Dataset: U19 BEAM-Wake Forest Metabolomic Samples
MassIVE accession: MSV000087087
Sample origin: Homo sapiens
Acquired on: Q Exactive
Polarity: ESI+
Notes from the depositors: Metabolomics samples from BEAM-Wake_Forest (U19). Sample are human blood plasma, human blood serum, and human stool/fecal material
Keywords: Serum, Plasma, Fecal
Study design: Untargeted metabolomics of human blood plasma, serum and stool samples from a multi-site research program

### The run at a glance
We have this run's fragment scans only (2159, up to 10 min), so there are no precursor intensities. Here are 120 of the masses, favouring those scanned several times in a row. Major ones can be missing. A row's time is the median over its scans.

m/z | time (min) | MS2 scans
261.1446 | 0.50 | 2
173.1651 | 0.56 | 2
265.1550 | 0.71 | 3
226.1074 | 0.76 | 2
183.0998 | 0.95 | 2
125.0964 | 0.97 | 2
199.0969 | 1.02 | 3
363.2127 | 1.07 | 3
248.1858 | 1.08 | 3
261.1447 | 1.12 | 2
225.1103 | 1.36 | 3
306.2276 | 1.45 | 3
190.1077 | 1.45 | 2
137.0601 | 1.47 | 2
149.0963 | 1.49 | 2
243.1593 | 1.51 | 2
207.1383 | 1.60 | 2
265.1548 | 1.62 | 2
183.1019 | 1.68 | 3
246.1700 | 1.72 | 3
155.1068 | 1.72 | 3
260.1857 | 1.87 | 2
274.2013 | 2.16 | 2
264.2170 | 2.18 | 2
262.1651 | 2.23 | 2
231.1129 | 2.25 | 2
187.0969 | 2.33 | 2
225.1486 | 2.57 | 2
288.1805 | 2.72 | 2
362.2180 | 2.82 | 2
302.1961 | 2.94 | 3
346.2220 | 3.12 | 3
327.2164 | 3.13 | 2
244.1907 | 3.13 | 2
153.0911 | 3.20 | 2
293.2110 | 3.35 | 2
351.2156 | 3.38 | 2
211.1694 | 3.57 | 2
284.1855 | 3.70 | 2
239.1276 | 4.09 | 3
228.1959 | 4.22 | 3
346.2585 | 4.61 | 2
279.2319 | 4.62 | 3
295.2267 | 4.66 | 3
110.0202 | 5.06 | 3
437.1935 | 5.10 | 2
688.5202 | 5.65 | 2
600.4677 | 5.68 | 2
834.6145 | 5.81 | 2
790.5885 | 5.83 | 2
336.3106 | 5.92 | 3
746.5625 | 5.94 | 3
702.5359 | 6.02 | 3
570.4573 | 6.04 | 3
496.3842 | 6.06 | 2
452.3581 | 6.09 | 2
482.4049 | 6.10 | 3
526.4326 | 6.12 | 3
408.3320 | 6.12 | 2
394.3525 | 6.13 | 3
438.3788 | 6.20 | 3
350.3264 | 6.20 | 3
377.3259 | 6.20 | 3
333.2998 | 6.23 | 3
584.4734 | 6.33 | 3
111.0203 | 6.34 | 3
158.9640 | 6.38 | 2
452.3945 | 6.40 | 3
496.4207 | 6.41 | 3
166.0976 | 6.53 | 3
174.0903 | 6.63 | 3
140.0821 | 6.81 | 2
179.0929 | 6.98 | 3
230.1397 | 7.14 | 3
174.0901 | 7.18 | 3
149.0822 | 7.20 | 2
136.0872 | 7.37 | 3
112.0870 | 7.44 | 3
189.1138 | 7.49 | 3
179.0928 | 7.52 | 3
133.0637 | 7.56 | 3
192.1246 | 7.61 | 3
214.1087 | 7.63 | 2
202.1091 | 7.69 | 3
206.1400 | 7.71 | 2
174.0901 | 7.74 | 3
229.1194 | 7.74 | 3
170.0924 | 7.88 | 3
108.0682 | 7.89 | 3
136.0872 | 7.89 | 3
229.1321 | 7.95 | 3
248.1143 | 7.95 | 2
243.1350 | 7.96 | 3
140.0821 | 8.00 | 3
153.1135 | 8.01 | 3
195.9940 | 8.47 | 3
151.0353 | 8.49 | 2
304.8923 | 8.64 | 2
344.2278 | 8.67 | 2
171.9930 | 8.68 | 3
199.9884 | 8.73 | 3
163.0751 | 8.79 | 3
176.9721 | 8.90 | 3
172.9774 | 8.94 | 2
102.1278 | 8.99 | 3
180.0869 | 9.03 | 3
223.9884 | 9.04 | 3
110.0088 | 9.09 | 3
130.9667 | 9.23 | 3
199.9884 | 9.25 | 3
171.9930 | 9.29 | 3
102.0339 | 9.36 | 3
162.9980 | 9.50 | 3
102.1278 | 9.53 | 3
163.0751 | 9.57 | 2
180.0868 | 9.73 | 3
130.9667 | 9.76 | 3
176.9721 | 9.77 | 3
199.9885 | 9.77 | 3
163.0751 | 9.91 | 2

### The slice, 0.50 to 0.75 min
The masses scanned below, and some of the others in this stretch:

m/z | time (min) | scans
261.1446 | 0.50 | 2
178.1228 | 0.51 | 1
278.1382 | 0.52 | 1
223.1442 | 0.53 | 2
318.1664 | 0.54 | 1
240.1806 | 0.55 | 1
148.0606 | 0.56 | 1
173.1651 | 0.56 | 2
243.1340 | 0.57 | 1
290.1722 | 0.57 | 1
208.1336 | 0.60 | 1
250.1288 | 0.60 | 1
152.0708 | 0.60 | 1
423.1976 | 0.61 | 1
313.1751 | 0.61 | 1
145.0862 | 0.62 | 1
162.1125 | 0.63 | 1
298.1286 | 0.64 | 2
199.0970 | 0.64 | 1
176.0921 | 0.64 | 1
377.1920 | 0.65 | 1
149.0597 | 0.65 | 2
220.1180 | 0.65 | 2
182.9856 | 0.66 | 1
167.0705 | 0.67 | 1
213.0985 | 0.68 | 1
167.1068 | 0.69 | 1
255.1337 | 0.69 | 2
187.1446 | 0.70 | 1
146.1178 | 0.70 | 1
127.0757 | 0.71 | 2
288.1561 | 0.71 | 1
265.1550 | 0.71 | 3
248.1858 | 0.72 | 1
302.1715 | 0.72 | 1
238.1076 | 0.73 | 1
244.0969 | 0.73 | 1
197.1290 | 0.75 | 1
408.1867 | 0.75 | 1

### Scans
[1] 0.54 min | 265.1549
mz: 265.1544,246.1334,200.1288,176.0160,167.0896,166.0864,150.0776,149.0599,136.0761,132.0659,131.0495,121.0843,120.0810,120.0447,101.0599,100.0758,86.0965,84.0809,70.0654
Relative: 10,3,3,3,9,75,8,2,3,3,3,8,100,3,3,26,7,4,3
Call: Assigned ions: 166.0864 C9H12NO2+, 120.0810 C8H10N+, 100.0758 C5H10NO+. [M+H]+ of C14H20N2O3; a weak lead is 2-(5-aminopentanoylamino)-3-phenylpropanoic acid, NCCCCC(=O)NC(Cc1ccccc1)C(=O)O or something close to it. Confidence 0.51. Likely class: Carboxylic acids and derivatives.
Chance of each structure for C14H20N2O3 [M+H]+:
  2-(5-aminopentanoylamino)-3-phenylpropanoic acid, NCCCCC(=O)NC(Cc1ccccc1)C(=O)O, p=24%
  2-(4-aminopentanoylamino)-3-phenylpropanoic acid, CC(N)CCC(=O)NC(Cc1ccccc1)C(=O)O, p=11%
  2-[(4-amino-2-methylbutanoyl)amino]-3-phenylpropanoic acid, CC(CCN)C(=O)NC(Cc1ccccc1)C(=O)O, p=4%
  other, p=61%

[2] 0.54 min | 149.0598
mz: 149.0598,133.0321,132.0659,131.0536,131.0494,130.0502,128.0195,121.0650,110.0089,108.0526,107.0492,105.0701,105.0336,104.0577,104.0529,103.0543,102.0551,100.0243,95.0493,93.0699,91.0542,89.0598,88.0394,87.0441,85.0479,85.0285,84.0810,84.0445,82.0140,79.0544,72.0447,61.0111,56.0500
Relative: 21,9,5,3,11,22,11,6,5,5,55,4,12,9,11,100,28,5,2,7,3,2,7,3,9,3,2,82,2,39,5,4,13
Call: Fragments: 131.0494 C9H7O+, 107.0492 C7H7O+, 105.0336 C7H5O+, 103.0543 C8H7+, 93.0699 C7H9+, 79.0544 C6H7+. Ion C9H9O2+, likely [M+H]+ of C9H8O2; structure open. Confidence 0.98.

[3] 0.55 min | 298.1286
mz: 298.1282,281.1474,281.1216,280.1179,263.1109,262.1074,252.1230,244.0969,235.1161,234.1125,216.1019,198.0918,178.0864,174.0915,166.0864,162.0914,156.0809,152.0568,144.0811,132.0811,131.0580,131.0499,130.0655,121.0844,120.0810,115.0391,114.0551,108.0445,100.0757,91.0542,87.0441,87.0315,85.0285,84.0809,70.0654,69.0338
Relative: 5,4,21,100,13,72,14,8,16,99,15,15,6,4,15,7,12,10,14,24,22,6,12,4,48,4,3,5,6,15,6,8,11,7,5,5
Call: Assigned product ions: 280.1179 C14H18NO5+, 262.1074 C14H16NO4+, 234.1125 C13H16NO3+. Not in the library, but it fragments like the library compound (O=CC(NC(Cc1ccccc1)C(=O)O)C(O)C(O)C(O)CO) offset by -30.0106 = -CH2O. Likely C14H19NO6, observed as [M+H]+. Treat the relationship as a lead only.

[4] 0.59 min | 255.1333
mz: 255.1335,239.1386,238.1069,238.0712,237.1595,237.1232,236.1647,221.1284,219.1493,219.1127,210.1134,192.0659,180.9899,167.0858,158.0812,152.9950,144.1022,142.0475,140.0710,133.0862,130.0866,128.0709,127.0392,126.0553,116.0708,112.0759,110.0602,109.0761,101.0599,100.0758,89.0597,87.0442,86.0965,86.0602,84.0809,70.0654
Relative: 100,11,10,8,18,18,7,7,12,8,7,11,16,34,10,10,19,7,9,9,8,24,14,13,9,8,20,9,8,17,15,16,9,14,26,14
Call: Losses from the precursor: NH3 to 238.1069, H2O to 237.1232, 2 H2O to 219.1127, C6H10O4 to 109.0761. Ion formula probably C12H19N2O4+. A better scan would help confirm this. Confidence 0.61.

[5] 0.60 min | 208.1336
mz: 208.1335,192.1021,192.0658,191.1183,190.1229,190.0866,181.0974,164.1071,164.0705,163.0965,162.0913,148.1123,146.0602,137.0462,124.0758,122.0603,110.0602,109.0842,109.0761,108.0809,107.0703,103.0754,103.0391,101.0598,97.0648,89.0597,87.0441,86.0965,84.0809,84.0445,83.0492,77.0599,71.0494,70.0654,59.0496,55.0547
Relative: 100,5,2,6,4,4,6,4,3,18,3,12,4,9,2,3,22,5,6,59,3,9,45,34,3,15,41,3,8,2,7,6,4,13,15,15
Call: Peaks explained: 108.0809 C7H10N+, 87.0441 C4H7O2+. Ion formula C12H18NO2+; adduct and structure open. Confidence 1.00.

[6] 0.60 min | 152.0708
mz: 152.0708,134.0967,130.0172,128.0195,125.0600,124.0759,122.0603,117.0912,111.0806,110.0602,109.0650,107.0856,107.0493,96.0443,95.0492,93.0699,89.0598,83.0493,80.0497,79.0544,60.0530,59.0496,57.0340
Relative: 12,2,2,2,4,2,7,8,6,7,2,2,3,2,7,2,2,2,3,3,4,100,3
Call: Fragments: 122.0603 C7H8NO+, 110.0602 C6H8NO+, 95.0492 C6H7O+, 59.0496 C3H7O+. Ion formula C8H10NO2+; adduct and structure open. Confidence 1.00.

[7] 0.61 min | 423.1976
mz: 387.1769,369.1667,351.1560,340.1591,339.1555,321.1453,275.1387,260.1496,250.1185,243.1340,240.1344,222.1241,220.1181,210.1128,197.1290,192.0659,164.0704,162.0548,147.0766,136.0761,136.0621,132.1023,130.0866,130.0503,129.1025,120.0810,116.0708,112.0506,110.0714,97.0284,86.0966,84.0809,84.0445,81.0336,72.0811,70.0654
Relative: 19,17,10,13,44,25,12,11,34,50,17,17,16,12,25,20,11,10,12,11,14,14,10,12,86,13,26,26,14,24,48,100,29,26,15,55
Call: Losses from the precursor: 2 H2O to 387.1769, 3 H2O to 369.1667, C6H12O6 to 243.1340, C8H13NO5 to 220.1181. Ion C17H31N2O10+, likely [M+H]+ of C17H30N2O10; structure open. A better scan would help confirm this. Confidence 0.80.

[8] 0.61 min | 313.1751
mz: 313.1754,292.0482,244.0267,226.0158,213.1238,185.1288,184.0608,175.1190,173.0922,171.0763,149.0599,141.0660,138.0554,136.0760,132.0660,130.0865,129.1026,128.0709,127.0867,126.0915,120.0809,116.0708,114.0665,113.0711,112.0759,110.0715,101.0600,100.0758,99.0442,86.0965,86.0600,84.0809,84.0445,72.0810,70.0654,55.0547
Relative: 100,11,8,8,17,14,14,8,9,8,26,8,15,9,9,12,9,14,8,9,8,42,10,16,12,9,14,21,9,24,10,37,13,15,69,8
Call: Formula candidates: C15H25N2O5+, score 0.82. If right, neutral C15H24N2O5, [M+H]+. If C15H25N2O5+: assigned ions: 116.0708 C5H10NO2+, 70.0654 C4H8N+. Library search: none.

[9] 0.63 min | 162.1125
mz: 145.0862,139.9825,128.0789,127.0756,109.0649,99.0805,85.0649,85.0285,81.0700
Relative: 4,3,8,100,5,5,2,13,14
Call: Assigned product ions: 127.0756 C7H11O2+, 85.0285 C4H5O2+, 81.0700 C6H9+. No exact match. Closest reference: gamma-Octanolactone, CCCCC1CCC(=O)O1 ([M+NH4]+ 160.1332), shifted by +1.9793 (+O -CH2). Ion C7H16NO3+, neutral C7H12O3. The scaffold is a hypothesis.

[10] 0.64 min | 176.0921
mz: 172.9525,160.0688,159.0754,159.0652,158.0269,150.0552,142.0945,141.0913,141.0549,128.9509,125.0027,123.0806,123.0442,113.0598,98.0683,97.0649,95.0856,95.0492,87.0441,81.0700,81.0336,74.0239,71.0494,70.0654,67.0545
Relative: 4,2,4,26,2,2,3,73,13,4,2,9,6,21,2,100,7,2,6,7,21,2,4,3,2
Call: Peaks explained: 159.0652 C7H11O4+, 113.0598 C6H9O2+, 97.0649 C6H9O+, 81.0336 C5H5O+. Ion formula C7H14NO4+; adduct and structure open. Confidence 1.00.

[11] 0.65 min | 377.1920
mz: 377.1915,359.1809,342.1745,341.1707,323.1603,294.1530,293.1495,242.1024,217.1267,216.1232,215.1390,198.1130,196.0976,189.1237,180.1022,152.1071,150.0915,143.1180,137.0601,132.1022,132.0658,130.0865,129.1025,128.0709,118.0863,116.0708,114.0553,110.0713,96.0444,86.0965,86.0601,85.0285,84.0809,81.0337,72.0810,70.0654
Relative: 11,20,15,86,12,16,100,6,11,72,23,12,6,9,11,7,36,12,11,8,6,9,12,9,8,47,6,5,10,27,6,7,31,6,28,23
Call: Fragments: 341.1707 C16H25N2O6+, 293.1495 C15H21N2O4+, 216.1232 C10H18NO4+, 150.0915 C9H12NO+, 116.0708 C5H10NO2+, 84.0809 C5H10N+. Ion C16H29N2O8+, likely [M+H]+ of C16H28N2O8; structure open. Confidence 0.94. Likely class: Carboxylic acids and derivatives.

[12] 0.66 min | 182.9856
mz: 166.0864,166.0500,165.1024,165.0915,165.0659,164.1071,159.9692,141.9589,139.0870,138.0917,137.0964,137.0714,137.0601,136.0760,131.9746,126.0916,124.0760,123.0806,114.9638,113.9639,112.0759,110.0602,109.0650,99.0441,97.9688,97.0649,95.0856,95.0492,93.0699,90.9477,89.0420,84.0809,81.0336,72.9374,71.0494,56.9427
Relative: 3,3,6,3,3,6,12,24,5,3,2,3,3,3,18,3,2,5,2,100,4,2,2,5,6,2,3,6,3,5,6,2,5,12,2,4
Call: Likely inorganic or metal-containing ion. Confidence 0.80.

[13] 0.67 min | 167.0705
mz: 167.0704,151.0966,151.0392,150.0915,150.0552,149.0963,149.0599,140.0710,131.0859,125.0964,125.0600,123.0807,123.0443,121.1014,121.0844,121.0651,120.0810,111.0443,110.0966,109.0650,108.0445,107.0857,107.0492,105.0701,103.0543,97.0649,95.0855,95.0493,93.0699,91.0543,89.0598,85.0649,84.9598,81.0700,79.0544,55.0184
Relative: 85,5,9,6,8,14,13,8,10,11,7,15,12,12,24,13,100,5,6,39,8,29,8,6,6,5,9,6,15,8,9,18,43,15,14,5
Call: Losses from the precursor: CO2 to 123.0807, CH2O2 to 121.0651, C2H2O3 to 93.0699, C3H2O3 to 81.0700. By mass alone: 109.0650 C7H9O+, 107.0857 C8H11+, 93.0699 C7H9+, 85.0649 C5H9O+, 81.0700 C6H9+. Formula: undetermined. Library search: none.

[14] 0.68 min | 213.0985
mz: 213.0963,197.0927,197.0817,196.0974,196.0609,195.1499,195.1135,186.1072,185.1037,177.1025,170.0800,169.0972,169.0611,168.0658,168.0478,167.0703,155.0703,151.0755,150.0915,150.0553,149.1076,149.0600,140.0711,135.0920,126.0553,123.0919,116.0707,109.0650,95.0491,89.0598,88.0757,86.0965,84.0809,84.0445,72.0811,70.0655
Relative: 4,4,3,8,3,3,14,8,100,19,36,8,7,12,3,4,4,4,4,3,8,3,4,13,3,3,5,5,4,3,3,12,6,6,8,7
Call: Losses from the precursor: CO to 185.1037. Ion C8H13N4O3+, likely [M+H]+ of C8H12N4O3; structure open. Confidence 0.90. Likely class: Diazines.
Chance of each structure for C8H12N4O3 [M+H]+:
  CN(C=O)c1c(N)n(C)c(=O)n(C)c1=O, p=42%
  COc1nc(N)nc(OC)c1N(C)C=O (in silico), p=3%
  other, p=55%

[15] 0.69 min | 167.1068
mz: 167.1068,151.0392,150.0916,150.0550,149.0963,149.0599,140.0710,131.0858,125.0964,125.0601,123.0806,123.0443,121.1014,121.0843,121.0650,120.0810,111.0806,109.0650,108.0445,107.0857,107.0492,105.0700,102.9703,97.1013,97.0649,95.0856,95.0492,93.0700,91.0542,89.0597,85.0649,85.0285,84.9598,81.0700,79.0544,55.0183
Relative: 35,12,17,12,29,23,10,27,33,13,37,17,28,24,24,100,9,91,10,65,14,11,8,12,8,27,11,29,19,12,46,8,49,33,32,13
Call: Losses from the precursor: H2O to 149.0963, C2H2O to 125.0964, CH2O2 to 121.1014, C2H4O2 to 107.0857. By mass alone: 123.0806 C8H11O+, 120.0810 C8H10N+, 109.0650 C7H9O+, 107.0857 C8H11+, 85.0649 C5H9O+. Possible markers: 120.0810 (phenylalanine immonium). Formula: undetermined. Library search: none.

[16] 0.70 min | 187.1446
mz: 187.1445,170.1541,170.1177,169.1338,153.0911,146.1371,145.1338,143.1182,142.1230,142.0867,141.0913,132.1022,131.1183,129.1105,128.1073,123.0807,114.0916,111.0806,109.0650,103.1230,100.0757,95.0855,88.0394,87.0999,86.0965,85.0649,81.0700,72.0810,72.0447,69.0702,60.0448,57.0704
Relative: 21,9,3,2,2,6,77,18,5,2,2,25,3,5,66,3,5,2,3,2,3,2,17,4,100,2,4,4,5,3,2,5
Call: Peaks explained: 145.1338 C7H17N2O+, 128.1073 C7H14NO+, 114.0916 C6H12NO+, 86.0965 C5H12N+, 72.0810 C4H10N+, 72.0447 C3H6NO+. Tentative: N-(5-acetamidopentyl)acetamide (C9H18N2O2, [M+H]+), C(C)(=O)NCCCCCNC(C)=O, or a close isomer. Compound class: Carboxylic acids and derivatives.

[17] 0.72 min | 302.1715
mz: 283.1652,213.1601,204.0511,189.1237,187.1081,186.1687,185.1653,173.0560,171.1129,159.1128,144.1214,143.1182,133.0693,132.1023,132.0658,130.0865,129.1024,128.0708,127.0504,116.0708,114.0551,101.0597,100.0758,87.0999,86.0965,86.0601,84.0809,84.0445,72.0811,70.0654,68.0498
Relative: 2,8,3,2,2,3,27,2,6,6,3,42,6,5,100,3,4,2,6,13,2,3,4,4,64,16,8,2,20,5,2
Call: Fragment formulas: 143.1182 C7H15N2O+, 132.0658 C5H10NO3+, 86.0965 C5H12N+. Ion C13H24N3O5+, likely [M+H]+ of C13H23N3O5; structure open. Confidence 0.97. Likely class: Carboxylic acids and derivatives.
Chance of each structure for C13H23N3O5 [M+H]+:
  CCC(C)C(NC(=O)CN)C(=O)N1CC(O)CC1C(=O)O (in silico), p=15%
  CC(C)CC(NC(=O)CN)C(=O)N1CC(O)CC1C(=O)O, p=13%
  other, p=72%

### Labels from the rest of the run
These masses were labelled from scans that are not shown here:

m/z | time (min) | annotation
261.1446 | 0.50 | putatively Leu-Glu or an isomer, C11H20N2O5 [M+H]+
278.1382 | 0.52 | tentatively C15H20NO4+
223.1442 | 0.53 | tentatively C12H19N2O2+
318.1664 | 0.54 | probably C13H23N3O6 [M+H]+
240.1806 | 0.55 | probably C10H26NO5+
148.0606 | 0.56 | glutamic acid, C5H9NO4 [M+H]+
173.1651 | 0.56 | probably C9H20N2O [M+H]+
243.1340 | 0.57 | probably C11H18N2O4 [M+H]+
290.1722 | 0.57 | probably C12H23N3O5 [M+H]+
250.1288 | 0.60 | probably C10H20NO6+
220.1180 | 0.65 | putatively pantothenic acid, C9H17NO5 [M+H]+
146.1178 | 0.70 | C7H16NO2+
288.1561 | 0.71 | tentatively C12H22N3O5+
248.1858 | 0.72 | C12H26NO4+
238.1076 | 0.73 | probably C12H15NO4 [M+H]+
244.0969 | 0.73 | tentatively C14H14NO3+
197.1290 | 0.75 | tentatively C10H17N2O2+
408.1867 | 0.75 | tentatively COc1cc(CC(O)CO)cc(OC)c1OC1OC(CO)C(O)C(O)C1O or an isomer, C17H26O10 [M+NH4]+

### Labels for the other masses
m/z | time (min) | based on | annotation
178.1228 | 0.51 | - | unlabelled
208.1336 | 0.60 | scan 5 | C12H18NO2+
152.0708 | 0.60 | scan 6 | C8H10NO2+
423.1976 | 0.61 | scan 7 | probably C17H30N2O10 [M+H]+
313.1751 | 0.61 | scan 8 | unlabelled
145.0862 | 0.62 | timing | probably [M+H]+ of the molecule that gives 162.1125 (C7H12O3)
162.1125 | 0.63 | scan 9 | probably C7H12O3 [M+NH4]+
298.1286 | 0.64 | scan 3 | probably C14H19NO6 [M+H]+
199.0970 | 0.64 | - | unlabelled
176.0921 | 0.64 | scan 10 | C7H14NO4+
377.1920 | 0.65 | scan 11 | probably C16H28N2O8 [M+H]+
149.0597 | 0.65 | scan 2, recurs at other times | probably C9H8O2 [M+H]+ (perhaps background, or a peak's tail)
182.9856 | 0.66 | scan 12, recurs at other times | probably an inorganic or metal-containing ion (perhaps background, or a peak's tail)
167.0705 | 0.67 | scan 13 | unlabelled
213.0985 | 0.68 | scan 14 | probably C8H12N4O3 [M+H]+
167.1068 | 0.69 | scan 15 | unlabelled
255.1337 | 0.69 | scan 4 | tentatively C12H19N2O4+
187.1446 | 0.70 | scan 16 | tentatively N-(5-acetamidopentyl)acetamide or an isomer, C9H18N2O2 [M+H]+
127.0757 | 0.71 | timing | probably [M+H-H2O]+ of the molecule that gives 162.1125 (C7H12O3)
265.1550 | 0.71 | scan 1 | tentatively 2-(5-aminopentanoylamino)-3-phenylpropanoic acid or an isomer, C14H20N2O3 [M+H]+
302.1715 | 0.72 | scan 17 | probably C13H23N3O5 [M+H]+

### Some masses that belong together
- At 0.63 min, 3 masses probably come from one molecule, C7H12O3: 162.1125 [M+NH4]+, 145.0862 [M+H]+ and 127.0757 [M+H-H2O]+.